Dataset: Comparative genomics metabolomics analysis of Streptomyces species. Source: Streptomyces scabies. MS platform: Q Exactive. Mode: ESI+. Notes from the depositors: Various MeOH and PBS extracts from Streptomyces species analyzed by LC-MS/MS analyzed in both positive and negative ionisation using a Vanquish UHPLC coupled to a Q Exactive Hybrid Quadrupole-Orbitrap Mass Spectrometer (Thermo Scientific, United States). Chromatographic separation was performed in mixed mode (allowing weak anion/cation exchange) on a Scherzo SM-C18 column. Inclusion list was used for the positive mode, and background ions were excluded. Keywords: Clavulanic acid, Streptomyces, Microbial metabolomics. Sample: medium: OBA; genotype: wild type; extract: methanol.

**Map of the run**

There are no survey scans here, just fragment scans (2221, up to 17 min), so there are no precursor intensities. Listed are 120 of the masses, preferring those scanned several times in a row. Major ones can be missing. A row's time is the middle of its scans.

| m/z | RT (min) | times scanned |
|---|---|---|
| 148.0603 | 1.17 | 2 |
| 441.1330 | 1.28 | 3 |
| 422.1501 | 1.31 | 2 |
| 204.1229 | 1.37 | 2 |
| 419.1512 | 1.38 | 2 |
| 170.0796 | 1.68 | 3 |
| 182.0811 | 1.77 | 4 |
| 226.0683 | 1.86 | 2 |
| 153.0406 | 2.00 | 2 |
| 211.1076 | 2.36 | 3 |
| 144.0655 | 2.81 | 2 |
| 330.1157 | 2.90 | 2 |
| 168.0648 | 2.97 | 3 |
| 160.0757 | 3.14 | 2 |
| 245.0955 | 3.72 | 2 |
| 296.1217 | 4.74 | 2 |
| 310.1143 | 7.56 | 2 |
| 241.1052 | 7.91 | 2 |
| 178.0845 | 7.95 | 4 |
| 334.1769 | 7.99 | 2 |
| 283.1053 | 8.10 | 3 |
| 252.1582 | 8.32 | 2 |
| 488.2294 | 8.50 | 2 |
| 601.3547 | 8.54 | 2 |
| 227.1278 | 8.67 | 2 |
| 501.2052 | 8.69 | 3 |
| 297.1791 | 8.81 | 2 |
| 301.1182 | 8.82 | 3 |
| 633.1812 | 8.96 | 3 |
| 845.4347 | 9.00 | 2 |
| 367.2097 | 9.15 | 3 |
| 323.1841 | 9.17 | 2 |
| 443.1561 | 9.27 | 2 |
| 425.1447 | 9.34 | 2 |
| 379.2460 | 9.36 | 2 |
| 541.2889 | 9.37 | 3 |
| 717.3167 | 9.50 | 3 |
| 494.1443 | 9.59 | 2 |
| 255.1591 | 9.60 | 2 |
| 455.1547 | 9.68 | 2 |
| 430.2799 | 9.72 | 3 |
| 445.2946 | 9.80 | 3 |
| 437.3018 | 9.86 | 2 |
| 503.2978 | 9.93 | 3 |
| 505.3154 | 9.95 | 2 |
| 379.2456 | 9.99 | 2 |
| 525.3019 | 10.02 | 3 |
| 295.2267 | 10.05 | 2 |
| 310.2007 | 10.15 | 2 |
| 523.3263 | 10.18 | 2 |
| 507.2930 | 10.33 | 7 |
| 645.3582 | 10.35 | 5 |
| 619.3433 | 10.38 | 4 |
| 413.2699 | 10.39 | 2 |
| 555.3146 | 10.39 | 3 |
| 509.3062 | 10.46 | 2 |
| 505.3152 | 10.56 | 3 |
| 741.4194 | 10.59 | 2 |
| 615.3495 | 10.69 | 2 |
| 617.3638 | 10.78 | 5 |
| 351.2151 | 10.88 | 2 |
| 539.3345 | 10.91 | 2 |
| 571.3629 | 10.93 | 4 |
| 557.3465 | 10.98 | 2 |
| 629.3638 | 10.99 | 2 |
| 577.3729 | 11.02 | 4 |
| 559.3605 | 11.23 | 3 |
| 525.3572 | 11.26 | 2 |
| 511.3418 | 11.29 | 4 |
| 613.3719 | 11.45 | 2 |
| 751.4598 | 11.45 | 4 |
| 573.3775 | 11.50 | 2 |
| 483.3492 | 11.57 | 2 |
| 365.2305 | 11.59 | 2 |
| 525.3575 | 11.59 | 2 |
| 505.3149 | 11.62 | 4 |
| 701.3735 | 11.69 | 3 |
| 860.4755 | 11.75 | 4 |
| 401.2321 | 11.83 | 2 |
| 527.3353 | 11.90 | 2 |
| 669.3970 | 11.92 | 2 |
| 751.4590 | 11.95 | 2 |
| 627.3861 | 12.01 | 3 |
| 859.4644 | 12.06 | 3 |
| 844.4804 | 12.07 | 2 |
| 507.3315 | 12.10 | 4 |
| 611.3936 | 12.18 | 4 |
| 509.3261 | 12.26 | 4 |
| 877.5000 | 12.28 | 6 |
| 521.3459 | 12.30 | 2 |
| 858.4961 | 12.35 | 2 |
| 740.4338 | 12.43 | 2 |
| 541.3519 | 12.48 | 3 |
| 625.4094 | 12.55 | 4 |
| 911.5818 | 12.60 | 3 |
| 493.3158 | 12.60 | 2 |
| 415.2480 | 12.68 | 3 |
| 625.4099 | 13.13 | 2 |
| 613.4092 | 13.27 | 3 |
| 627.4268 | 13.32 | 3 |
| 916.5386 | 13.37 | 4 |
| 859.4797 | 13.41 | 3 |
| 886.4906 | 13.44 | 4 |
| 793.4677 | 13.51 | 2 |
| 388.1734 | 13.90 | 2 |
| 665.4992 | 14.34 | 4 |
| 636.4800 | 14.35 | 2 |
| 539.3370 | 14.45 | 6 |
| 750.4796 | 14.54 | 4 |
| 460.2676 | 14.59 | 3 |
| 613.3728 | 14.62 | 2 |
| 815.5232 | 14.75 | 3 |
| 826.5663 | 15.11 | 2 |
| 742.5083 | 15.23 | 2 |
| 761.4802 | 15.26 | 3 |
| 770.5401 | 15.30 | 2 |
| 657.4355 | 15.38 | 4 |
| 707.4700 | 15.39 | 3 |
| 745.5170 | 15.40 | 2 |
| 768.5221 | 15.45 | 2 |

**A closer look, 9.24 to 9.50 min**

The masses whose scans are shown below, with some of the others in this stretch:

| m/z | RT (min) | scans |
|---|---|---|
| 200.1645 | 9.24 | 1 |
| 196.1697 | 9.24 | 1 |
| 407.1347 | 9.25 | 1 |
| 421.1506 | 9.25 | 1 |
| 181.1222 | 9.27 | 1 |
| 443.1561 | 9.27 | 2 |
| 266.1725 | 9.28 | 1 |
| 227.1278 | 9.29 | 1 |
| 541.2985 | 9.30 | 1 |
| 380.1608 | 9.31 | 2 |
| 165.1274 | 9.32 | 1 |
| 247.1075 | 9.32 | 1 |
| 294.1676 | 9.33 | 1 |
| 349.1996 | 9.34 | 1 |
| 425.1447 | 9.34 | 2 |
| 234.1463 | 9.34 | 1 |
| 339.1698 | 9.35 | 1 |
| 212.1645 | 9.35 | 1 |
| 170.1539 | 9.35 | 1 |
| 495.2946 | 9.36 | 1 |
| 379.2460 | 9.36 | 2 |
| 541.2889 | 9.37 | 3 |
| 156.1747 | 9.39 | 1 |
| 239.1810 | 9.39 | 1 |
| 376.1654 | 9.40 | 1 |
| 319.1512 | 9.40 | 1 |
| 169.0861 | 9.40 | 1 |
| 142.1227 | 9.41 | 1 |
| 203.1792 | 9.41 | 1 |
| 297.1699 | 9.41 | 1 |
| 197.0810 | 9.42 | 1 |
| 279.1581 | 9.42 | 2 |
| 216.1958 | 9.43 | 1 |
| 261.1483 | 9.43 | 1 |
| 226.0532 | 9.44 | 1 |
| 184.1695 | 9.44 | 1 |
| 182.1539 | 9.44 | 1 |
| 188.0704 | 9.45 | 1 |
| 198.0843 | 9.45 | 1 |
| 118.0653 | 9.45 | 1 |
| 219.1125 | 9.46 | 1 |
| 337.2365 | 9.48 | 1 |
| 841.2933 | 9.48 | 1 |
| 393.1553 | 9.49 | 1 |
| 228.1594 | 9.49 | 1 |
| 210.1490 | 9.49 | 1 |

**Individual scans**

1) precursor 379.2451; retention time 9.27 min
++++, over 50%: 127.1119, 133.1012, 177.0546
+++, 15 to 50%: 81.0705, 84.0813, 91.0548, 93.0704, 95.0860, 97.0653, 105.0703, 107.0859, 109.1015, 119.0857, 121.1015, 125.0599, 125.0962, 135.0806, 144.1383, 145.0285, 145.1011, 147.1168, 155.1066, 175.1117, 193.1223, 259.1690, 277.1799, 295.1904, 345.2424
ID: Fragments with one fitting formula: 155.1066 C9H15O2+, 147.1168 C11H15+, 145.1011 C11H13+, 144.1383 C8H18NO+, 135.0806 C9H11O+, 133.1012 C10H13+, 127.1119 C8H15O+, 125.0962 C8H13O+, 125.0599 C7H9O2+, 121.1015 C9H13+, 119.0857 C9H11+, 109.1015 C8H13+, 107.0859 C8H11+, 105.0703 C8H9+, 97.0653 C6H9O+, 95.0860 C7H11+, 93.0704 C7H9+, 91.0548 C7H7+, 84.0813 C5H10N+. Often a marker: 91.0548 (benzyl or tropylium), 84.0813 (lysine or pipecolate immonium); isomers are possible. No formula scored well. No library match.

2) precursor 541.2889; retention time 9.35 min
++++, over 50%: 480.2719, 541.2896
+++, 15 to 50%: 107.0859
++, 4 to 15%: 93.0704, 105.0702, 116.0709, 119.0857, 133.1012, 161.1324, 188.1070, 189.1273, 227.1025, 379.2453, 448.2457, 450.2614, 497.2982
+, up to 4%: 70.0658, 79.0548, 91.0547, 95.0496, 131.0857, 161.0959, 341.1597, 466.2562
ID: Tentatively COC1CCC=C(C)C(=O)Nc2ccc(O)c(c2)CC(C)CC(OC)C(O)C(C)C=C(C)C1OC(N)=O or a related isomer (C28H42N2O7, [M+Na]+). Estimated probability 0.51.
Peak assignments: 541.2896 C28H42N2NaO7+ precursor; 497.2982 C27H42N2NaO5+; 480.2719 C27H39NNaO5+; 450.2614 C26H37NNaO4+; 448.2457 C26H35NNaO4+; 227.1025 C10H15N2O4+; 189.1273 C13H17O+; 188.1070 C12H14NO+; 161.1324 C12H17+; 133.1012 C10H13+; 119.0857 C9H11+; 116.0709 C5H10NO2+; 107.0859 C8H11+; 105.0702 C8H9+; 93.0704 C7H9+

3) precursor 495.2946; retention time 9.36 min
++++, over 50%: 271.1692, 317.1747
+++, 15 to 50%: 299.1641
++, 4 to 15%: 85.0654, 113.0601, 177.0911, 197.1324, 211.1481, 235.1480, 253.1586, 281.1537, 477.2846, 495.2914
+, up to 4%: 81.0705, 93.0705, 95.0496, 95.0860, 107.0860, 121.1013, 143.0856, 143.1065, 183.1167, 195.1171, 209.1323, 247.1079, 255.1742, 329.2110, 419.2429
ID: The ion is C27H43O8+. Estimated probability 0.96.
Peak assignments: 495.2914 C27H43O8+ precursor; 477.2846 C27H41O7+; 317.1747 C19H25O4+; 271.1692 C18H23O2+; 253.1586 C18H21O+; 235.1480 C18H19+; 211.1481 C16H19+; 197.1324 C15H17+; 177.0911 C11H13O2+; 113.0601 C6H9O2+; 85.0654 C5H9O+

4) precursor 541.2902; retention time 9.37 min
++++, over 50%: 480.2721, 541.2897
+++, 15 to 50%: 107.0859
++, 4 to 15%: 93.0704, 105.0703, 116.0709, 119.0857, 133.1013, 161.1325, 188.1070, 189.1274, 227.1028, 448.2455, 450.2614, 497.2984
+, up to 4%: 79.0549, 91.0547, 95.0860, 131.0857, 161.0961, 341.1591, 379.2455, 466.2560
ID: Tentatively COC1CCC=C(C)C(=O)Nc2ccc(O)c(c2)CC(C)CC(OC)C(O)C(C)C=C(C)C1OC(N)=O or a related isomer (C28H42N2O7, [M+Na]+). Estimated probability 0.51.
Peak assignments: 541.2897 C28H42N2NaO7+ precursor; 497.2984 C27H42N2NaO5+; 480.2721 C27H39NNaO5+; 450.2614 C26H37NNaO4+; 448.2455 C26H35NNaO4+; 227.1028 C10H15N2O4+; 189.1274 C13H17O+; 188.1070 C12H14NO+; 161.1325 C12H17+; 133.1013 C10H13+; 119.0857 C9H11+; 116.0709 C5H10NO2+; 107.0859 C8H11+; 105.0703 C8H9+; 93.0704 C7H9+

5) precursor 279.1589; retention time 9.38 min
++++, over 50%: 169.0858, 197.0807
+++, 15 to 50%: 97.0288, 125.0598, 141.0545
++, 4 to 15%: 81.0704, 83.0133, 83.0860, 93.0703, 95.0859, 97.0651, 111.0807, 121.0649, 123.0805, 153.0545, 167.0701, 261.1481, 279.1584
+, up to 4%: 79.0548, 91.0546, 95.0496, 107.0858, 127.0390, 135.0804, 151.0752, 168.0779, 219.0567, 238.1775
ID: Likely formula C16H22O4 ([M+H]+, ion C16H23O4+). Estimated probability 0.79.
Peak assignments: 279.1584 C16H23O4+ precursor; 261.1481 C16H21O3+; 197.0807 C10H13O4+; 169.0858 C9H13O3+; 167.0701 C9H11O3+; 153.0545 C8H9O3+; 141.0545 C7H9O3+; 125.0598 C7H9O2+; 123.0805 C8H11O+; 121.0649 C8H9O+; 111.0807 C7H11O+; 97.0651 C6H9O+; 97.0288 C5H5O2+; 95.0859 C7H11+; 93.0703 C7H9+; 83.0860 C6H11+; 83.0133 C4H3O2+; 81.0704 C6H9+

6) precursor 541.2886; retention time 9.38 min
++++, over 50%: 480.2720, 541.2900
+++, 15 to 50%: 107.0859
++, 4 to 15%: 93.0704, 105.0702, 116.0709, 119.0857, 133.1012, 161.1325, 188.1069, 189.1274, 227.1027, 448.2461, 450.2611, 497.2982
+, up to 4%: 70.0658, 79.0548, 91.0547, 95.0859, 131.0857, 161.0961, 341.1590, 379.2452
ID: Tentatively COC1CCC=C(C)C(=O)Nc2ccc(O)c(c2)CC(C)CC(OC)C(O)C(C)C=C(C)C1OC(N)=O or a related isomer (C28H42N2O7, [M+Na]+). Estimated probability 0.51.
Peak assignments: 541.2900 C28H42N2NaO7+ precursor; 497.2982 C27H42N2NaO5+; 480.2720 C27H39NNaO5+; 450.2611 C26H37NNaO4+; 448.2461 C26H35NNaO4+; 227.1027 C10H15N2O4+; 189.1274 C13H17O+; 188.1069 C12H14NO+; 161.1325 C12H17+; 133.1012 C10H13+; 119.0857 C9H11+; 116.0709 C5H10NO2+; 107.0859 C8H11+; 105.0702 C8H9+; 93.0704 C7H9+

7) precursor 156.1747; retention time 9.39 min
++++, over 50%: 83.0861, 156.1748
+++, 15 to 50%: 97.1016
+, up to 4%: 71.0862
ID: The ion is C10H22N+. Estimated probability 1.00.
Peak assignments: 156.1748 C10H22N+ precursor; 97.1016 C7H13+; 83.0861 C6H11+; 71.0862 C5H11+

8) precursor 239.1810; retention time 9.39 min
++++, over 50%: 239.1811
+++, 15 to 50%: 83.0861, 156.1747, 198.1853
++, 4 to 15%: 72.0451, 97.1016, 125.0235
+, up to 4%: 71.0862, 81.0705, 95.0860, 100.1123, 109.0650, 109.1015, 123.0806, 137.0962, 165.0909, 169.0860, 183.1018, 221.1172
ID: Fragments with one fitting formula: 83.0861 C6H11+. No formula scored well. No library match.

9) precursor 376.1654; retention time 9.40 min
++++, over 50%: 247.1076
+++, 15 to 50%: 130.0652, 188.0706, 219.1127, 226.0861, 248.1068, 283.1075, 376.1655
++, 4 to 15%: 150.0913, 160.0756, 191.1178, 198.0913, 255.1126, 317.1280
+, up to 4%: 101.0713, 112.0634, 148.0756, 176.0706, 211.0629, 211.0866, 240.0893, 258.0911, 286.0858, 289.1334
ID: Likely formula C22H21N3O3 ([M+H]+, ion C22H22N3O3+). Estimated probability 0.82.
Peak assignments: 376.1655 C22H22N3O3+ precursor; 317.1280 C20H17N2O2+; 283.1075 C16H15N2O3+; 255.1126 C15H15N2O2+; 248.1068 C17H14NO+; 247.1076 C13H15N2O3+; 226.0861 C14H12NO2+; 219.1127 C12H15N2O2+; 198.0913 C13H12NO+; 191.1178 C11H15N2O+; 188.0706 C11H10NO2+; 160.0756 C10H10NO+; 150.0913 C9H12NO+; 130.0652 C9H8N+

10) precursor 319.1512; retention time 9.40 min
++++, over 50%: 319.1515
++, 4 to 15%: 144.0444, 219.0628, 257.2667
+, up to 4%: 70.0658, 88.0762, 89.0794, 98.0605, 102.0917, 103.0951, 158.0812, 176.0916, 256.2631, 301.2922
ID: Fragments with one fitting formula: 158.0812 C7H12NO3+, 102.0917 C5H12NO+, 98.0605 C5H8NO+, 88.0762 C4H10NO+. No formula scored well. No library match.

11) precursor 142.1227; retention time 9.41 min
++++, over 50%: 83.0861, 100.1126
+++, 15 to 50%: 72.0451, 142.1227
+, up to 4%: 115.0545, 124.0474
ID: Likely formula C8H15NO ([M+H]+, ion C8H16NO+). Estimated probability 0.71.
Peak assignments: 142.1227 C8H16NO+ precursor; 100.1126 C6H14N+; 83.0861 C6H11+; 72.0451 C3H6NO+

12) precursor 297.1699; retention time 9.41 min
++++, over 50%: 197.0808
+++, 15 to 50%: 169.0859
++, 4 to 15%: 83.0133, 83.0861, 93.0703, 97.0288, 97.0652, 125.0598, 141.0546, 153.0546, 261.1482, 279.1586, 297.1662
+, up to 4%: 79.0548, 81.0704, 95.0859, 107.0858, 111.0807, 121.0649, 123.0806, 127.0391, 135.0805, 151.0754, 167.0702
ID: Likely formula C16H24O5 ([M+H]+, ion C16H25O5+). Estimated probability 0.80.
Peak assignments: 279.1586 C16H23O4+; 261.1482 C16H21O3+; 197.0808 C10H13O4+; 169.0859 C9H13O3+; 153.0546 C8H9O3+; 141.0546 C7H9O3+; 125.0598 C7H9O2+; 97.0652 C6H9O+; 97.0288 C5H5O2+; 93.0703 C7H9+; 83.0861 C6H11+; 83.0133 C4H3O2+

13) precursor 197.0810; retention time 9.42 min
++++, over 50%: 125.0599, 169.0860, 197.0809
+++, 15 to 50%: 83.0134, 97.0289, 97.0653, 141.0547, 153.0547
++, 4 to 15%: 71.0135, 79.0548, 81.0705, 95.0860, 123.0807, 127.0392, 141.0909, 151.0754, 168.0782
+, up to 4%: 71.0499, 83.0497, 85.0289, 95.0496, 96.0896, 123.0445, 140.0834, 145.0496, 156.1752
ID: The ion is C10H13O4+. Estimated probability 1.00.
Peak assignments: 197.0809 C10H13O4+ precursor; 169.0860 C9H13O3+; 168.0782 C9H12O3+•; 153.0547 C8H9O3+; 151.0754 C9H11O2+; 141.0909 C8H13O2+; 141.0547 C7H9O3+; 127.0392 C6H7O3+; 125.0599 C7H9O2+; 123.0807 C8H11O+; 97.0653 C6H9O+; 97.0289 C5H5O2+; 95.0860 C7H11+; 83.0134 C4H3O2+; 81.0705 C6H9+; 79.0548 C6H7+; 71.0135 C3H3O2+

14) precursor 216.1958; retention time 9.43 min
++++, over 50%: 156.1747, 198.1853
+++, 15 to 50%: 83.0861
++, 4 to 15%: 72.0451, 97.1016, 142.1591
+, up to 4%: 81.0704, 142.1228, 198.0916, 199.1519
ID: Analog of N-(10-hydroxy-10-methylundecyl)acetamide (CC(=O)NCCCCCCCCCC(C)(C)O); mass difference -28.0313, -C2H4. So [M+H]+ of C12H25NO2. The link is tentative.
Peak assignments: 198.1853 C12H24NO+; 156.1747 C10H22N+; 142.1228 C8H16NO+; 97.1016 C7H13+; 83.0861 C6H11+; 72.0451 C3H6NO+

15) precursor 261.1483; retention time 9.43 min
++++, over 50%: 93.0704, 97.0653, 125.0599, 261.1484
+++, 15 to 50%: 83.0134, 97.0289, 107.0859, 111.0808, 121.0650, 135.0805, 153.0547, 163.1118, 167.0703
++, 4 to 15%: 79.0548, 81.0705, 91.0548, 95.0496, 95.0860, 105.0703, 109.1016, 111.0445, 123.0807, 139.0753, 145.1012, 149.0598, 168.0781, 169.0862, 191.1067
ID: Appears at about the same time as scan 5, and together they fit one molecule, C16H22O4, as [M+H]+ there and [M+H-H2O]+ here. So this ion is probably C16H21O3+.
Peak assignments: 261.1484 C16H21O3+ precursor; 191.1067 C12H15O2+; 169.0862 C9H13O3+; 168.0781 C9H12O3+•; 167.0703 C9H11O3+; 163.1118 C11H15O+; 153.0547 C8H9O3+; 149.0598 C9H9O2+; 145.1012 C11H13+; 139.0753 C8H11O2+; 135.0805 C9H11O+; 125.0599 C7H9O2+; 123.0807 C8H11O+; 121.0650 C8H9O+; 111.0808 C7H11O+; 111.0445 C6H7O2+; 109.1016 C8H13+; 107.0859 C8H11+; 105.0703 C8H9+; 97.0653 C6H9O+; 97.0289 C5H5O2+; 95.0860 C7H11+; 95.0496 C6H7O+; 93.0704 C7H9+; 91.0548 C7H7+; 83.0134 C4H3O2+; 81.0705 C6H9+; 79.0548 C6H7+

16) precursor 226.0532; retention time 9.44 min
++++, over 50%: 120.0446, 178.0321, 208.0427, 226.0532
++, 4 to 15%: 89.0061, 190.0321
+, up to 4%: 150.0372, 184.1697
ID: Likely formula C10H11NO3S ([M+H]+, ion C10H12NO3S+). Estimated probability 0.96.
Peak assignments: 226.0532 C10H12NO3S+ precursor; 208.0427 C10H10NO2S+; 190.0321 C10H8NOS+; 178.0321 C9H8NOS+; 120.0446 C7H6NO+; 89.0061 C3H5OS+
Candidates for C10H11NO3S [M+H]+, with the chance of each: OCC1N=C(c2ccccc2O)SC1O (in silico) (0.05); Oc1ccccc1C1=NC(C(O)O)CS1 (in silico) (0.04); OCC1(O)CSC(c2ccccc2O)=N1 (in silico) (0.03); other (0.88)

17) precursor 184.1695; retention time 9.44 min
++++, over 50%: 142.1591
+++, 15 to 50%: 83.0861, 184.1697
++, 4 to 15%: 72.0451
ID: Likely formula C11H21NO ([M+H]+, ion C11H22NO+). Estimated probability 0.96.
Peak assignments: 184.1697 C11H22NO+ precursor; 142.1591 C9H20N+; 83.0861 C6H11+; 72.0451 C3H6NO+
Candidates for C11H21NO [M+H]+, with the chance of each: N-non-8-enylacetamide, C=CCCCCCCCNC(C)=O (0.18); other (0.82)

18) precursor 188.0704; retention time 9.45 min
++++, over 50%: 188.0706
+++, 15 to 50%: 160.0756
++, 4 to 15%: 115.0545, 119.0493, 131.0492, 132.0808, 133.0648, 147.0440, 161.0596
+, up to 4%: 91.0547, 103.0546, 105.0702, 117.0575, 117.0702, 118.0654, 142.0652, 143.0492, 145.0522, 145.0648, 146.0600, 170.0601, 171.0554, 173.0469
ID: The ion is C11H10NO2+. Estimated probability 1.00.
Peak assignments: 188.0706 C11H10NO2+ precursor; 170.0601 C11H8NO+; 161.0596 C10H9O2+; 160.0756 C10H10NO+; 147.0440 C9H7O2+; 146.0600 C9H8NO+; 133.0648 C9H9O+; 132.0808 C9H10N+; 131.0492 C9H7O+; 119.0493 C8H7O+; 115.0545 C9H7+; 105.0702 C8H9+; 91.0547 C7H7+

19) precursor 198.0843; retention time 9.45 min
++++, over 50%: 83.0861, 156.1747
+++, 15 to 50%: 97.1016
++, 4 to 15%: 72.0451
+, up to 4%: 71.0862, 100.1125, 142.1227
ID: Best ion formula, uncertain: C10H13O4+. The selected precursor is its M+1 isotope peak.

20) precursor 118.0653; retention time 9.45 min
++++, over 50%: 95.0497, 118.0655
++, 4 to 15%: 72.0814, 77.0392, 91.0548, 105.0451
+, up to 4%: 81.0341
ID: Best ion formula, uncertain: C8H8N+. This scan alone may not settle the call.

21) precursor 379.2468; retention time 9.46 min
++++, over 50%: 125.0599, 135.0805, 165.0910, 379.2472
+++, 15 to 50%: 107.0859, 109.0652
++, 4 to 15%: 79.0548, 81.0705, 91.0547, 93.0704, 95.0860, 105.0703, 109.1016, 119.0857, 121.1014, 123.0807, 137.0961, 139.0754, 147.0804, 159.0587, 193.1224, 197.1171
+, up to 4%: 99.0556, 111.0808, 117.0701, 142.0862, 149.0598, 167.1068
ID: Best ion formula, uncertain: C22H35O5+. Estimated probability 0.59.
Peak assignments: 379.2472 C22H35O5+ precursor; 197.1171 C11H17O3+; 193.1224 C12H17O2+; 165.0910 C10H13O2+; 147.0804 C10H11O+; 139.0754 C8H11O2+; 137.0961 C9H13O+; 135.0805 C9H11O+; 125.0599 C7H9O2+; 123.0807 C8H11O+; 121.1014 C9H13+; 119.0857 C9H11+; 109.1016 C8H13+; 109.0652 C7H9O+; 107.0859 C8H11+; 105.0703 C8H9+; 95.0860 C7H11+; 93.0704 C7H9+; 91.0547 C7H7+; 81.0705 C6H9+; 79.0548 C6H7+

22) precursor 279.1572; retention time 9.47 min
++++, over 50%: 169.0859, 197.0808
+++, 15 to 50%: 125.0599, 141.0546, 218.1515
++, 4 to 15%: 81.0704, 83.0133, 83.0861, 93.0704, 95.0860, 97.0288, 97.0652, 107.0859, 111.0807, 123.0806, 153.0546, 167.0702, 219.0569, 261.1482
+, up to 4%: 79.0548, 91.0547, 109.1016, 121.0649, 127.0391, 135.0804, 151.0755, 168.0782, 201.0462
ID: Likely formula C14H24O4 ([M+Na]+, ion C14H24NaO4+). This scan alone may not settle the call. Estimated probability 0.73.
Peak assignments: 169.0859 C9H13O3+; 167.0702 C9H11O3+; 153.0546 C8H9O3+; 141.0546 C7H9O3+; 125.0599 C7H9O2+; 123.0806 C8H11O+; 111.0807 C7H11O+; 107.0859 C8H11+; 97.0652 C6H9O+; 97.0288 C5H5O2+; 95.0860 C7H11+; 93.0704 C7H9+; 83.0861 C6H11+; 83.0133 C4H3O2+; 81.0704 C6H9+

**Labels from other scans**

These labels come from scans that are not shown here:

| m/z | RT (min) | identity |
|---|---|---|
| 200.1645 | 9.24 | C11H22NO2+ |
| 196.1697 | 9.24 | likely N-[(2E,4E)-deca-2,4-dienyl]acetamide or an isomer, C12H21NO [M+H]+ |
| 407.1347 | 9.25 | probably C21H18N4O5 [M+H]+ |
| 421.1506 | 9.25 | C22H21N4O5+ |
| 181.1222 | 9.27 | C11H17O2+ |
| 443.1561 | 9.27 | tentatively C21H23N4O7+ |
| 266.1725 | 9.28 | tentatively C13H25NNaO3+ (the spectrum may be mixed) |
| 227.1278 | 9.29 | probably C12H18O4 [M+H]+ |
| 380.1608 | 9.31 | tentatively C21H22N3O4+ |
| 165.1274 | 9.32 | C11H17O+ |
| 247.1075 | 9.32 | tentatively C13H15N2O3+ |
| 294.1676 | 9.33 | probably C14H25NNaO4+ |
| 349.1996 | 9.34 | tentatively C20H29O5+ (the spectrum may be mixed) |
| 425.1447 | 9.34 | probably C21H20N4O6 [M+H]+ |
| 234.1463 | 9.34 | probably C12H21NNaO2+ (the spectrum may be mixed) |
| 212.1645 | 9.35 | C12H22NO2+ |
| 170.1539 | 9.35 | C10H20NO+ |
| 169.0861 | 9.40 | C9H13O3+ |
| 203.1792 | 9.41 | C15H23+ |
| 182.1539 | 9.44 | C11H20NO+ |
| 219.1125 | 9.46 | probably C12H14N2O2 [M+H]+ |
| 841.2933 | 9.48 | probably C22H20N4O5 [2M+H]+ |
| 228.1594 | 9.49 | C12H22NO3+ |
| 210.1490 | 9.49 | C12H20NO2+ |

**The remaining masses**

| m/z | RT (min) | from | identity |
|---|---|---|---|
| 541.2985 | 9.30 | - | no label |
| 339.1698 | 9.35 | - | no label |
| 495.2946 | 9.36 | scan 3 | C27H43O8+ |
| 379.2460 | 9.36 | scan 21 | tentatively C22H35O5+ |
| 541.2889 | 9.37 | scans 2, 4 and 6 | tentatively COC1CCC=C(C)C(=O)Nc2ccc(O)c(c2)CC(C)CC(OC)C(O)C(C)C=C(C)C1OC(N)=O or an isomer, C28H42N2O7 [M+Na]+ |
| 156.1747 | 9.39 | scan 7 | C10H22N+ |
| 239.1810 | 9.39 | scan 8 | no label |
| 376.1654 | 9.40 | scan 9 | probably C22H21N3O3 [M+H]+ |
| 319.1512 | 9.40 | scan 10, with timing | probably [M+Na]+ of the molecule that gives 297.1699 (C16H24O5) |
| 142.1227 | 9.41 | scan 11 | probably C8H15NO [M+H]+ |
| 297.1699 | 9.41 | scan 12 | probably C16H24O5 [M+H]+ |
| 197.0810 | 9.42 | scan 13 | C10H13O4+ |
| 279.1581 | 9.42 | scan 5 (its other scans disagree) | probably C16H22O4 [M+H]+ |
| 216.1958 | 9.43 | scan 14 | probably C12H25NO2 [M+H]+ |
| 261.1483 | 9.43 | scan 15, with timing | probably [M+H-H2O]+ of the molecule that gives 279.1581 (C16H22O4) |
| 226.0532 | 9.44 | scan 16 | probably C10H11NO3S [M+H]+ |
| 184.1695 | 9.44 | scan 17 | probably C11H21NO [M+H]+ |
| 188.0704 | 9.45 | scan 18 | C11H10NO2+ |
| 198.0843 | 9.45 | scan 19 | perhaps an isotope peak of C10H13O4+ |
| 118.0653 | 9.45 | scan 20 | tentatively C8H8N+ |
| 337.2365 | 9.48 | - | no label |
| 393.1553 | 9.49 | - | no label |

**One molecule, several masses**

- At 9.41 min, 2 masses probably come from one molecule, C16H24O5: 297.1699 [M+H]+ and 319.1512 [M+Na]+.
- At 9.42 min, 2 masses probably come from one molecule, C16H22O4: 279.1581 [M+H]+ and 261.1483 [M+H-H2O]+.